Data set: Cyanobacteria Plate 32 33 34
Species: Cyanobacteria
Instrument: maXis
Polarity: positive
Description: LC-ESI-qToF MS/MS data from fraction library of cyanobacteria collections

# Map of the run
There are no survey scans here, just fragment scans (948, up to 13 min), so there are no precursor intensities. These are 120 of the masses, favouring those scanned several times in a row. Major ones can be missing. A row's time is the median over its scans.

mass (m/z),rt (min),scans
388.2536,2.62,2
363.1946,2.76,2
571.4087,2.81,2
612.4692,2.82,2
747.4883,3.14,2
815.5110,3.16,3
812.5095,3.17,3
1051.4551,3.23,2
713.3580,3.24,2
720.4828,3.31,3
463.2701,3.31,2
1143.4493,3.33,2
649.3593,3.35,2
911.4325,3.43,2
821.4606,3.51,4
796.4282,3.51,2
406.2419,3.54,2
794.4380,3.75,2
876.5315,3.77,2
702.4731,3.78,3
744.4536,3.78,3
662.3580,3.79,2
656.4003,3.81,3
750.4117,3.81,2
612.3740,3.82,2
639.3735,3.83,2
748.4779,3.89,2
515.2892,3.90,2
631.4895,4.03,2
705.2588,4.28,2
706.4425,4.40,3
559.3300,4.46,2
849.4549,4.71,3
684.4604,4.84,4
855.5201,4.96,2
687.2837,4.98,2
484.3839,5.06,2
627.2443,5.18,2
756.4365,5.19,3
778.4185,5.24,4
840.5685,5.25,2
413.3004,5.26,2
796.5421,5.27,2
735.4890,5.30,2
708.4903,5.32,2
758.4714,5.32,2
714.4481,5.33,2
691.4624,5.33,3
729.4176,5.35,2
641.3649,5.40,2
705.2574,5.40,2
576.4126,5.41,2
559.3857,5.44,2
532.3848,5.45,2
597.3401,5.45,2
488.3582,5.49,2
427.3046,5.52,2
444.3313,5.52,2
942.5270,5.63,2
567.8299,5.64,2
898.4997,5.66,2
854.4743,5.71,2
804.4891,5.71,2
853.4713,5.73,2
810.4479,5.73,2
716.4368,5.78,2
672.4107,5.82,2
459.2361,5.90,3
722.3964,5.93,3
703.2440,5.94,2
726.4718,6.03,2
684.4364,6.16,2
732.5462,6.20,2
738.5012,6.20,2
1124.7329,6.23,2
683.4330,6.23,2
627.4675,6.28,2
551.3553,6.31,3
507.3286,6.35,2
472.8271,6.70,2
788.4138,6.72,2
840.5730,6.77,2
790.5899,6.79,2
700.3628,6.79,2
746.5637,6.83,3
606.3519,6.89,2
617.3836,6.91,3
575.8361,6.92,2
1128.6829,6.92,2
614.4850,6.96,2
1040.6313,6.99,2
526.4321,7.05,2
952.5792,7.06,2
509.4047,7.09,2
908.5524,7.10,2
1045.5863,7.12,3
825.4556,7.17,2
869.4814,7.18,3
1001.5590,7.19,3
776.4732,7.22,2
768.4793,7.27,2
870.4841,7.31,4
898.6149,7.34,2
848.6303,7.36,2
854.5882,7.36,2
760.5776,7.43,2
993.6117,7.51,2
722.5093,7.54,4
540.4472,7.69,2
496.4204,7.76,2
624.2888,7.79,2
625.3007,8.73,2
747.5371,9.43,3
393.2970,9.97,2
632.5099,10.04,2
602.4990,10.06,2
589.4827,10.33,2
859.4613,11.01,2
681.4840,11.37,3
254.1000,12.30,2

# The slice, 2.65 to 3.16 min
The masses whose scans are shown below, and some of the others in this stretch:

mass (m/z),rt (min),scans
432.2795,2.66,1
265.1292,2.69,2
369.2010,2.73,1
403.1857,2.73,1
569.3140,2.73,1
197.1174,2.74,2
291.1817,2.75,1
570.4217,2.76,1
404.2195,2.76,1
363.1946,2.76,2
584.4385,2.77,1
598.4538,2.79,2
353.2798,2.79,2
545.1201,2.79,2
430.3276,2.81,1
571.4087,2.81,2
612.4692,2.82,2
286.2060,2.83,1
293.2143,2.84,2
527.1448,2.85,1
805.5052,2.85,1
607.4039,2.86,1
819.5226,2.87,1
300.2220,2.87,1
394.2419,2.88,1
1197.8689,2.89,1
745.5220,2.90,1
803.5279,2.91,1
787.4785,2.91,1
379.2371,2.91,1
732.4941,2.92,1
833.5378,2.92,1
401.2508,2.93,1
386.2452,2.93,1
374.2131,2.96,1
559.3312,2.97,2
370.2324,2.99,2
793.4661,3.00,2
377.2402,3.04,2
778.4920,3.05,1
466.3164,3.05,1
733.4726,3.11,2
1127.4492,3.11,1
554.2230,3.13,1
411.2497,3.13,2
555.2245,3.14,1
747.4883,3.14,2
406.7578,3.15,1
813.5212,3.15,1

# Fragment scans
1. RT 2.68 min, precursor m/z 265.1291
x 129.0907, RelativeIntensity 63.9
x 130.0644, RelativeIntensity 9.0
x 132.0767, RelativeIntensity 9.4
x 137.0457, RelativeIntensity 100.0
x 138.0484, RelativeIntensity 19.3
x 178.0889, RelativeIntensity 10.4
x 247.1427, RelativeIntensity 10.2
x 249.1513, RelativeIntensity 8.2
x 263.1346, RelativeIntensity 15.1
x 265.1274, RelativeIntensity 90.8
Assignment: By mass alone: 130.0644 C9H8N+. Candidate ion formulas, none certain: C12H17N4O3+, score 0.08.

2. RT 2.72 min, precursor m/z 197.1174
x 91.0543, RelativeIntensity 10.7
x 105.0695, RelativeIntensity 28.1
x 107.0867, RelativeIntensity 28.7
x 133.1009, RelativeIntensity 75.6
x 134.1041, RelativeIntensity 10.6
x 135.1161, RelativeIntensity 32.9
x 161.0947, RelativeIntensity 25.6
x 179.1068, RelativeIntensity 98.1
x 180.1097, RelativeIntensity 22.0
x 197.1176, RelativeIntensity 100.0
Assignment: Likely Loliolide, CC1(C)CC(O)CC2(C)OC(=O)C=C12 (C11H16O3, [M+H]+). Class: Benzofurans.
Peak formulas, by exact mass:
  197.1176 = C11H17O3+ precursor
  179.1068 = C11H15O2+
  135.1161 = C10H15+
  133.1009 = C10H13+
  105.0695 = C8H9+
  91.0543 = C7H7+
Chance of each structure for C11H16O3 [M+H]+:
  Loliolide, CC1(C)CC(O)CC2(C)OC(=O)C=C12 (81%)
  something else (19%)

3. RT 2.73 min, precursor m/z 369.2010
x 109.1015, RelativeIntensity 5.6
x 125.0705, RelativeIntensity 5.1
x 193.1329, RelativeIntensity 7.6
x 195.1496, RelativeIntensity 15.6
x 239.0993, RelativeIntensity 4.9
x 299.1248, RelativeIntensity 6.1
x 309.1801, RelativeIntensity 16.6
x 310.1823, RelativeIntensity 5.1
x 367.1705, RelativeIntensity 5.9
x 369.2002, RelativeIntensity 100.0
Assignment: Mass differences fit C2H4O2 to 309.1801. By mass alone: 109.1015 C8H13+.

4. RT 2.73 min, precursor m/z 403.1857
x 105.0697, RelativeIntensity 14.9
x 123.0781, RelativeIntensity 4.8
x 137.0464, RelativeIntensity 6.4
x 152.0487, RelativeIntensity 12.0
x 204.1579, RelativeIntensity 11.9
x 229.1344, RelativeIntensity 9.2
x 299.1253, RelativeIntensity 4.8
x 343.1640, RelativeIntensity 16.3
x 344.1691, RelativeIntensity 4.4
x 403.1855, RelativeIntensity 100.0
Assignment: Mass differences fit C2H4O2 to 343.1640. By mass alone: 105.0697 C8H9+.

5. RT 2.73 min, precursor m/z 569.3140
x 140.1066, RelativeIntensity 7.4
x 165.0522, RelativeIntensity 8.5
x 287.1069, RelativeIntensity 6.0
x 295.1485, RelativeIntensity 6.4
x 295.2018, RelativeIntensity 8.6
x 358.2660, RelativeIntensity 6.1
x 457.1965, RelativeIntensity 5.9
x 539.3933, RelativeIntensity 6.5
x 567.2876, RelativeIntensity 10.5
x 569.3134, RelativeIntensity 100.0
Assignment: Ion formula probably C24H50NaO13+. This ion alone may not settle the call.

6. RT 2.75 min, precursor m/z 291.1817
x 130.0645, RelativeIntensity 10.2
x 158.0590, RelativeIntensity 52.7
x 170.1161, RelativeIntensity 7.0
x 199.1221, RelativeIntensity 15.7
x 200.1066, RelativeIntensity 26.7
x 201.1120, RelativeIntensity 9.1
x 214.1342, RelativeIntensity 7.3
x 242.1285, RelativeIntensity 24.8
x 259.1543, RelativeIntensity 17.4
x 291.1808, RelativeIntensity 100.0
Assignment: Mass differences fit CH4O to 259.1543. By mass alone: 130.0645 C9H8N+. Possible markers: 130.0645 (indole methylene). Candidate ion formulas, none certain: C15H23N4O2+, score 0.15.

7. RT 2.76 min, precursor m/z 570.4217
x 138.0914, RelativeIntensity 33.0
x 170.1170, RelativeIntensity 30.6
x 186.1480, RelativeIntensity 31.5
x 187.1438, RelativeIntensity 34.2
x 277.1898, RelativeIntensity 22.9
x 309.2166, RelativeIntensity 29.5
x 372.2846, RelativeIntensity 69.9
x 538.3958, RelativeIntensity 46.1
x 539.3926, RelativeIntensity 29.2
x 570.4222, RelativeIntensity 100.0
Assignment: Ion formula probably C29H56N5O6+.
Peak formulas, by exact mass:
  570.4222 = C29H56N5O6+ precursor
  538.3958 = C28H52N5O5+
  372.2846 = C19H38N3O4+
  309.2166 = C17H29N2O3+
  277.1898 = C16H25N2O2+
  187.1438 = C9H19N2O2+
  186.1480 = C10H20NO2+
  170.1170 = C9H16NO2+
  138.0914 = C8H12NO+

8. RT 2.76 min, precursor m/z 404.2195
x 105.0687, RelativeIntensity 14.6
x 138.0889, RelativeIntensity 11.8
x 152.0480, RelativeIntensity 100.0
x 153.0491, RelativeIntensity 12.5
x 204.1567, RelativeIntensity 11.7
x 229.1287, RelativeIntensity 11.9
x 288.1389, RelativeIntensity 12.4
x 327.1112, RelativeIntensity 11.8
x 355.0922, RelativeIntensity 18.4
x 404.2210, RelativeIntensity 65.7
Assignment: Unknown.

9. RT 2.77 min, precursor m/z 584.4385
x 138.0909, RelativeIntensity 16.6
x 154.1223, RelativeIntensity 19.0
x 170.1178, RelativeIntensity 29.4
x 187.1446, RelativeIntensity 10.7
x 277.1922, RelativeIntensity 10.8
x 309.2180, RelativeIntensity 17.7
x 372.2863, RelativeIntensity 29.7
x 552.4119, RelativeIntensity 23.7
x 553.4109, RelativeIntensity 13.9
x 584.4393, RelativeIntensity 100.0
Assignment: Ion formula probably C30H58N5O6+.
Peak formulas, by exact mass:
  584.4393 = C30H58N5O6+ precursor
  552.4119 = C29H54N5O5+
  372.2863 = C19H38N3O4+
  309.2180 = C17H29N2O3+
  277.1922 = C16H25N2O2+
  187.1446 = C9H19N2O2+
  170.1178 = C9H16NO2+
  154.1223 = C9H16NO+
  138.0909 = C8H12NO+

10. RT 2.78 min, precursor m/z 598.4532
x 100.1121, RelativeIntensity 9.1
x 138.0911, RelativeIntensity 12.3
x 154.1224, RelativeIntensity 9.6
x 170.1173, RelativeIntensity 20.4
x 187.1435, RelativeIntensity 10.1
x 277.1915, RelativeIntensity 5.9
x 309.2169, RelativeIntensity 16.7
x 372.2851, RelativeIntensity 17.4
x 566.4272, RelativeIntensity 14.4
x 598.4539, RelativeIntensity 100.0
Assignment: Mass differences fit CH4O to 566.4272. By mass alone: 100.1121 C6H14N+.

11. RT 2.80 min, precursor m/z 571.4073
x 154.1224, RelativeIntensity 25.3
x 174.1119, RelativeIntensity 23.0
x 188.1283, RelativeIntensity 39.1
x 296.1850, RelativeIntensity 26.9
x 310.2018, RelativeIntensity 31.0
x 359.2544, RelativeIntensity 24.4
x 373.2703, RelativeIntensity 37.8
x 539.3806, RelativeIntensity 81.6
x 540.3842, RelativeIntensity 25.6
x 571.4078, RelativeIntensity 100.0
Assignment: [M+H]+ of C29H54N4O7; a weak lead is CCC(C)C(C(CC(=O)N1CCCC1C(OC)C(C)C(=O)O)OC)N(C)C(=O)C(NC(=O)C(C)N(C)C)C(C)C or something close to it. Class: Peptidomimetics.
Peak formulas, by exact mass:
  571.4078 = C29H55N4O7+ precursor
  539.3806 = C28H51N4O6+
  373.2703 = C19H37N2O5+
  359.2544 = C18H35N2O5+
  310.2018 = C17H28NO4+
  296.1850 = C16H26NO4+
  188.1283 = C9H18NO3+
  174.1119 = C8H16NO3+
  154.1224 = C9H16NO+

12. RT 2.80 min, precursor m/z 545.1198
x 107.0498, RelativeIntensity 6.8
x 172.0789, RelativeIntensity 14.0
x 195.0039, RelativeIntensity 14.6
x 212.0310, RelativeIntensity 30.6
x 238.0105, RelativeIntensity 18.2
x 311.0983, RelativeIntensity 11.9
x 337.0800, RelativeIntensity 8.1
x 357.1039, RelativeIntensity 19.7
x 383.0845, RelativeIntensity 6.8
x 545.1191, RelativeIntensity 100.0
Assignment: By mass alone: 107.0498 C7H7O+.

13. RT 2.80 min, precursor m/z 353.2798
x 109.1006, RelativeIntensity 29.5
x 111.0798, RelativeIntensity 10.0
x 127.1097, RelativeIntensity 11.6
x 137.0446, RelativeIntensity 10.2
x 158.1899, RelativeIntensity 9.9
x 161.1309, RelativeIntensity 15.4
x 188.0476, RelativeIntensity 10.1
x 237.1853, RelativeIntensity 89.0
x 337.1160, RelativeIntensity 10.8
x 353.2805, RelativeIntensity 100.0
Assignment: By mass alone: 158.1899 C10H24N+, 109.1006 C8H13+. Candidate ion formulas, none certain: C20H37N2O3+, score 0.31.

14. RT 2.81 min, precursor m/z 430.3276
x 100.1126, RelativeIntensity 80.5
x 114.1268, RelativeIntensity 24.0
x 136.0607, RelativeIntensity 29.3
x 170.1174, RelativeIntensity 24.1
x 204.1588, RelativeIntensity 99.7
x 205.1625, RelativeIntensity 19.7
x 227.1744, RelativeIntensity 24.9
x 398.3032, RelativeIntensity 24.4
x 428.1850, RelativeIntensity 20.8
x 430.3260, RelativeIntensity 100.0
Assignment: By mass alone: 114.1268 C7H16N+, 100.1126 C6H14N+. Candidate ion formulas, none certain: C22H44N3O5+, score 0.27.

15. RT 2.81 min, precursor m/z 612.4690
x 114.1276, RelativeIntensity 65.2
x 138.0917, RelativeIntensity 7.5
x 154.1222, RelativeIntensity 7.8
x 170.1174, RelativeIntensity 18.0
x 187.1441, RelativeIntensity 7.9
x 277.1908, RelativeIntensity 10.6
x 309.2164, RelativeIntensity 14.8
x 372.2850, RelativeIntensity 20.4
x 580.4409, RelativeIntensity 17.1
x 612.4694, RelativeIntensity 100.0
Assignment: Mass differences fit CH4O to 580.4409. By mass alone: 138.0917 C8H12NO+, 114.1276 C7H16N+.

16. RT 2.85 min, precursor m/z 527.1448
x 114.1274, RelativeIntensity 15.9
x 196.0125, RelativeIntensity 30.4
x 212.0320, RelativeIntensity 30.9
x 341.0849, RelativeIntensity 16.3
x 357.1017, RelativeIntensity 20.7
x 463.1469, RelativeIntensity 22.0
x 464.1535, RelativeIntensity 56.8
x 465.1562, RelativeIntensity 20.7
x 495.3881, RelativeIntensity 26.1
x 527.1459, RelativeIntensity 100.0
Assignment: By mass alone: 114.1274 C7H16N+.

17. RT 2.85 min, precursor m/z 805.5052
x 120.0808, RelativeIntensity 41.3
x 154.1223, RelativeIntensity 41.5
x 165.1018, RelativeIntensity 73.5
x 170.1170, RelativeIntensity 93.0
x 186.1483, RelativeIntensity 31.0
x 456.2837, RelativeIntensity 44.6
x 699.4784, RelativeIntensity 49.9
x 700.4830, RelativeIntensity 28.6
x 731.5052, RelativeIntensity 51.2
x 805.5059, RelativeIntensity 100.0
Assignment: Mass differences fit C2H2O3 to 731.5052. By mass alone: 120.0808 C8H10N+. Possible markers: 120.0808 (phenylalanine immonium).

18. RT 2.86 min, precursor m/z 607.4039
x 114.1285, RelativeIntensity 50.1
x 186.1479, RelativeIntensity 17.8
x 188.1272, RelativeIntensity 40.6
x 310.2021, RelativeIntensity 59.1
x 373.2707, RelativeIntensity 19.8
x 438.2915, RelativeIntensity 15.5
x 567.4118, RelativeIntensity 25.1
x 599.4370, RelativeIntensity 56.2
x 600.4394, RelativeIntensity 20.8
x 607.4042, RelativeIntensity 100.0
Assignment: [M+Na]+ of C30H56N4O7; a weak lead is CCC(C)C(C(CC(=O)N1CCCC1C(OC)C(C)C(=O)O)OC)N(C)C(=O)C(NC(=O)C(NC)C(C)C)C(C)C or something close to it. Class: Peptidomimetics. This ion alone may not settle the call.
Peak formulas, by exact mass:
  607.4042 = C30H56N4NaO7+ precursor
  438.2915 = C21H41N3NaO5+
  310.2021 = C17H28NO4+
  188.1272 = C9H18NO3+
  186.1479 = C10H20NO2+
  114.1285 = C7H16N+

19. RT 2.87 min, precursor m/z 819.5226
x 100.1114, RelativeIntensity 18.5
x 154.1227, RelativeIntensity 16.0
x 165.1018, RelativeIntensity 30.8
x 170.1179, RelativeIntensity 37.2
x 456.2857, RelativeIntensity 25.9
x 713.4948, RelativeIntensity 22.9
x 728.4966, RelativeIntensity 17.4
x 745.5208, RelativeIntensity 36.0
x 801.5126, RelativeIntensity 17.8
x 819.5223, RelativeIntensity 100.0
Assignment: Mass differences fit H2O to 801.5126, C2H2O3 to 745.5208. By mass alone: 100.1114 C6H14N+.

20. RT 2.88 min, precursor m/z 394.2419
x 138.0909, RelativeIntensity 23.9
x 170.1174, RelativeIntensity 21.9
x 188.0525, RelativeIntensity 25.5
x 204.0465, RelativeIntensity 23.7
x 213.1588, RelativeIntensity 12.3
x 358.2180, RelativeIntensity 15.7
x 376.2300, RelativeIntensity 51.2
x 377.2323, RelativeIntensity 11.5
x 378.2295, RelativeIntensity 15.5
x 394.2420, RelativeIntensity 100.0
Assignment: Ion formula probably C22H36NO3S+. A better scan would help confirm this.
Peak formulas, by exact mass:
  394.2420 = C22H36NO3S+ precursor
  376.2300 = C22H34NO2S+
  358.2180 = C22H32NOS+
  204.0465 = C11H10NOS+
  188.0525 = C11H10NS+
  170.1174 = C9H16NO2+
  138.0909 = C8H12NO+

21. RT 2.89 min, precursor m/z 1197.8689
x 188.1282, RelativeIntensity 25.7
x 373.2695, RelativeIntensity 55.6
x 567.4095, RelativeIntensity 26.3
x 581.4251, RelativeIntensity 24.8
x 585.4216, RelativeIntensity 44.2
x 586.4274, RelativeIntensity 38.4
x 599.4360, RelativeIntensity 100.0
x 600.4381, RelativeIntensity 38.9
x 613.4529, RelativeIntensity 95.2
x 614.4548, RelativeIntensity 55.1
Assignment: Ion formula probably C62H117N8O14+. This ion alone may not settle the call. Some main peaks are unassigned, so the spectrum may be mixed.

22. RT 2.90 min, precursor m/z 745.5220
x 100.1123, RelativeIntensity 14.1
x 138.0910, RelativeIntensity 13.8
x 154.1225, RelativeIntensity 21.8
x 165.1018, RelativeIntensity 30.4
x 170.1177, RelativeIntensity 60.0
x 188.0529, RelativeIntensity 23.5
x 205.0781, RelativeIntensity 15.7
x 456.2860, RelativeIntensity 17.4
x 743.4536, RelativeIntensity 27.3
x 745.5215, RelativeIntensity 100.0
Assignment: [M+H]+ of C40H68N6O7; a weak lead is CCC(C)C(C(CC(=O)N1CCCC1C(OC)C(C)C(=O)NC(Cc1ccccc1)C(N)=O)OC)N(C)C(=O)C(NC(=O)C(C(C)C)N(C)C)C(C)C or something close to it. Class: Peptidomimetics.
Peak formulas, by exact mass:
  745.5215 = C40H69N6O7+ precursor
  456.2860 = C26H38N3O4+
  188.0529 = C5H8N4O4+•
  170.1177 = C9H16NO2+
  165.1018 = C9H13N2O+
  154.1225 = C9H16NO+
  138.0910 = C8H12NO+
  100.1123 = C6H14N+
Chance of each structure for C40H68N6O7 [M+H]+:
  CCC(C)C(C(CC(=O)N1CCCC1C(OC)C(C)C(=O)NC(Cc1ccccc1)C(N)=O)OC)N(C)C(=O)C(NC(=O)C(C(C)C)N(C)C)C(C)C (16%)
  something else (84%)

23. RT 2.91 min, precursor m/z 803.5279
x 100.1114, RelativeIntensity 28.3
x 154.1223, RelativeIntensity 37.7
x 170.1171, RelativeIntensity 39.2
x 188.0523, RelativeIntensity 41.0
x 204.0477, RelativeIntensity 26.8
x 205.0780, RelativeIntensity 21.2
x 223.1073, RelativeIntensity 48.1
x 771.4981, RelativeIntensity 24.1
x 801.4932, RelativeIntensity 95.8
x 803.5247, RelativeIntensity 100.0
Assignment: Mass differences fit CH4O to 771.4981. By mass alone: 100.1114 C6H14N+.

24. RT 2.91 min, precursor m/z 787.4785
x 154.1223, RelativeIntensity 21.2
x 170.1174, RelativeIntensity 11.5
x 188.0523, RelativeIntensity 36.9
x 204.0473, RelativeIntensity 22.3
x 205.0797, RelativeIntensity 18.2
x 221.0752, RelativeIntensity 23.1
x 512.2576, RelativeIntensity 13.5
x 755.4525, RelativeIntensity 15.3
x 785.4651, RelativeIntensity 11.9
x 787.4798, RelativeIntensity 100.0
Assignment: Mass differences fit CH4O to 755.4525.

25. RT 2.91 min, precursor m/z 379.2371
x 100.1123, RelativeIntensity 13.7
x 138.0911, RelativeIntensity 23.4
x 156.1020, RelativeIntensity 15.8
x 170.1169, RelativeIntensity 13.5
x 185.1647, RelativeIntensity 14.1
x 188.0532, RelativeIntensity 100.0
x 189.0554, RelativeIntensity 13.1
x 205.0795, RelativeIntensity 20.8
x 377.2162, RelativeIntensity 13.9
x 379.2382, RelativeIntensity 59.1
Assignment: By mass alone: 100.1123 C6H14N+.

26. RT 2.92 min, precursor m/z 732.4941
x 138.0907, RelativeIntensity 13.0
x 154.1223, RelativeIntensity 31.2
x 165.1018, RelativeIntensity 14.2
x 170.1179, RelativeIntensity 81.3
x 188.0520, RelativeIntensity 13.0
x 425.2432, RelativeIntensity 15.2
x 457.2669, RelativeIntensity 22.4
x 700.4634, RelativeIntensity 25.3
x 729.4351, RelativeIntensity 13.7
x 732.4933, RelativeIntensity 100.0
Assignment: Ion formula probably C39H66N5O8+. Class: Peptidomimetics.
Peak formulas, by exact mass:
  732.4933 = C39H66N5O8+ precursor
  700.4634 = C38H62N5O7+
  425.2432 = C25H33N2O4+
  170.1179 = C9H16NO2+
  165.1018 = C9H13N2O+
  154.1223 = C9H16NO+
  138.0907 = C8H12NO+

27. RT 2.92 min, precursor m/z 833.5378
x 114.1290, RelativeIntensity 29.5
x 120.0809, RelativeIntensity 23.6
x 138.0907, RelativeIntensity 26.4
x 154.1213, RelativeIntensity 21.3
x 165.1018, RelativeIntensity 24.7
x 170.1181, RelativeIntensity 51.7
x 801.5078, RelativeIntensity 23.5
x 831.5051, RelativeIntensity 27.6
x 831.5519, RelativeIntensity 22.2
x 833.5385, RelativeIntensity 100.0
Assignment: Mass differences fit CH4O to 801.5078. By mass alone: 170.1181 C9H16NO2+, 120.0809 C8H10N+. Possible markers: 120.0809 (phenylalanine immonium).

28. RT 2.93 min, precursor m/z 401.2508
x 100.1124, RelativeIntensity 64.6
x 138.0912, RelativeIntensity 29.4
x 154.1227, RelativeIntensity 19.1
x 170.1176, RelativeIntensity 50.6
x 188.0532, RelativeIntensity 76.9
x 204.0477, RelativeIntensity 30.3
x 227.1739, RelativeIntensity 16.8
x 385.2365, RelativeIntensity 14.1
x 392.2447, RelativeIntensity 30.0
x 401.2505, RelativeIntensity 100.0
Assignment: By mass alone: 100.1124 C6H14N+.

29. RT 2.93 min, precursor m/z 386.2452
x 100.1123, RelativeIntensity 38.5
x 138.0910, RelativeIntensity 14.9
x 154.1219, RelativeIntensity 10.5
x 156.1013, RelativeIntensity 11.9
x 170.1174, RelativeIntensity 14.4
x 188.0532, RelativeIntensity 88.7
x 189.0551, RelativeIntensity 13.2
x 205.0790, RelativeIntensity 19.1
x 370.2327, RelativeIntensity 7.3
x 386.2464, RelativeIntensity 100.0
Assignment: By mass alone: 100.1123 C6H14N+.

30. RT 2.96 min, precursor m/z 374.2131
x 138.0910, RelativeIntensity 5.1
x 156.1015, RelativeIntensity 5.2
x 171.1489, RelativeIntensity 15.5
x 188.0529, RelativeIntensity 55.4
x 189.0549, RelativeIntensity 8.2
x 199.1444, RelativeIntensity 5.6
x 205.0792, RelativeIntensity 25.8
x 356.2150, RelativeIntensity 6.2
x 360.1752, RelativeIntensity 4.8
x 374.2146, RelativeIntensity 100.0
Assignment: No annotation.

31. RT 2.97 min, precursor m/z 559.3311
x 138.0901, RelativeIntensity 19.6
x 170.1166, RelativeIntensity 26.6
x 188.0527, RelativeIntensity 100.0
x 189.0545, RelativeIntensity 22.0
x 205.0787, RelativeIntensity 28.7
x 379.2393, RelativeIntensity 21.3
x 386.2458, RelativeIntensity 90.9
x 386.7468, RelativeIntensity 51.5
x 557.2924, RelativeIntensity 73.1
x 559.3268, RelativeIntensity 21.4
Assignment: Likely formula C30H46N4O4S ([M+H]+, ion C30H47N4O4S+). A better scan would help confirm this.
Peak formulas, by exact mass:
  559.3268 = C30H47N4O4S+ precursor
  205.0787 = C11H13N2S+
  188.0527 = C11H10NS+
  170.1166 = C9H16NO2+
  138.0901 = C6H10N4+•

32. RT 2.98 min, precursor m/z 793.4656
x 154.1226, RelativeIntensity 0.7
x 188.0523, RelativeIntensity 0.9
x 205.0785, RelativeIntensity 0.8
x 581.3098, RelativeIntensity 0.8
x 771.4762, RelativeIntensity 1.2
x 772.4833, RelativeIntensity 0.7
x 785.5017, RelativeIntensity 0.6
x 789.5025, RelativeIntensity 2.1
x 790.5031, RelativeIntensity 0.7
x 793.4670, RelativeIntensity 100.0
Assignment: Ion formula probably C41H66N6NaO6S+. A better scan would help confirm this.

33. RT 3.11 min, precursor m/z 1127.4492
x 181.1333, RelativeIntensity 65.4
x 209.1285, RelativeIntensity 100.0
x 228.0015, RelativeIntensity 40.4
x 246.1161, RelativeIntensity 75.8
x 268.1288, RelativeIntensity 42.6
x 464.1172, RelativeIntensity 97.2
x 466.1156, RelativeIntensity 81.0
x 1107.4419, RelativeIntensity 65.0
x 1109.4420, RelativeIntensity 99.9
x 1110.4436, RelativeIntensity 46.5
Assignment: Mass differences fit H2O to 1109.4420, HF to 1107.4419.

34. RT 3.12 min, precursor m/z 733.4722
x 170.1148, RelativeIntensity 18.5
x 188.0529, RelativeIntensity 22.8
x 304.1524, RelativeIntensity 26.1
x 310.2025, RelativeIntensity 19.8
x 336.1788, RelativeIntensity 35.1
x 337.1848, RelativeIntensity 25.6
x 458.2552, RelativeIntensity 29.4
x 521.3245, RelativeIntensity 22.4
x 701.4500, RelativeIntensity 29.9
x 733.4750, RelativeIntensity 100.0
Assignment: Likely formula C39H64N4O9 ([M+H]+, ion C39H65N4O9+). Class: Peptidomimetics.
Peak formulas, by exact mass:
  733.4750 = C39H65N4O9+ precursor
  701.4500 = C38H61N4O8+
  521.3245 = C28H45N2O7+
  458.2552 = C26H36NO6+
  310.2025 = C17H28NO4+
  188.0529 = C5H8N4O4+•

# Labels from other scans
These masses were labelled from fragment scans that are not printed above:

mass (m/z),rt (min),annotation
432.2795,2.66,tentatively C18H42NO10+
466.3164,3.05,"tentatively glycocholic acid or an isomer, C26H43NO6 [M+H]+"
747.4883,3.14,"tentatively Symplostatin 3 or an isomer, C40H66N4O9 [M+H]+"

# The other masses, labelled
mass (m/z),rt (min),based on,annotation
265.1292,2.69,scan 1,unknown
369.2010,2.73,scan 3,unknown
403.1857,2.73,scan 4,unknown
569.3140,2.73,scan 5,tentatively C24H50NaO13+
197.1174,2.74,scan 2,"likely Loliolide, C11H16O3 [M+H]+"
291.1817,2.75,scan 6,unknown
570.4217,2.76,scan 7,tentatively C29H56N5O6+
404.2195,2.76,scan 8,unknown
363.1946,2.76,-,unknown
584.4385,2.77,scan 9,tentatively C30H58N5O6+
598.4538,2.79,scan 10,unknown
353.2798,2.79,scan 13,unknown
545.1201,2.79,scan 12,unknown
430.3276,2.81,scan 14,unknown
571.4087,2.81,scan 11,"tentatively CCC(C)C(C(CC(=O)N1CCCC1C(OC)C(C)C(=O)O)OC)N(C)C(=O)C(NC(=O)C(C)N(C)C)C(C)C or an isomer, C29H54N4O7 [M+H]+"
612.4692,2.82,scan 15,unknown
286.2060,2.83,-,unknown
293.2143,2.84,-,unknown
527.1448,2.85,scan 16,unknown
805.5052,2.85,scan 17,unknown
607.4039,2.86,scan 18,"tentatively CCC(C)C(C(CC(=O)N1CCCC1C(OC)C(C)C(=O)O)OC)N(C)C(=O)C(NC(=O)C(NC)C(C)C)C(C)C or an isomer, C30H56N4O7 [M+Na]+"
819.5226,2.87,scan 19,unknown
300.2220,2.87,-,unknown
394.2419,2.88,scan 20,tentatively C22H36NO3S+
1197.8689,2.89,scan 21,tentatively C62H117N8O14+ (the spectrum may be mixed)
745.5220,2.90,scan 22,"tentatively CCC(C)C(C(CC(=O)N1CCCC1C(OC)C(C)C(=O)NC(Cc1ccccc1)C(N)=O)OC)N(C)C(=O)C(NC(=O)C(C(C)C)N(C)C)C(C)C or an isomer, C40H68N6O7 [M+H]+"
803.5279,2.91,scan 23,unknown
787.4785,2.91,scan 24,unknown
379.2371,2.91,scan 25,unknown
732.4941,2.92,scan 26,tentatively C39H66N5O8+
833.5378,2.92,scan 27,unknown
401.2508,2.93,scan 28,unknown
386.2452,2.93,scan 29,unknown
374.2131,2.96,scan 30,unknown
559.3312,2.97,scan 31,probably C30H46N4O4S [M+H]+
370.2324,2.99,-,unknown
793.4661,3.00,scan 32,tentatively C41H66N6NaO6S+
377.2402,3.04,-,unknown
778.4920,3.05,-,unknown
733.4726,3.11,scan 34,probably C39H64N4O9 [M+H]+
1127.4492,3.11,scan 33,unknown
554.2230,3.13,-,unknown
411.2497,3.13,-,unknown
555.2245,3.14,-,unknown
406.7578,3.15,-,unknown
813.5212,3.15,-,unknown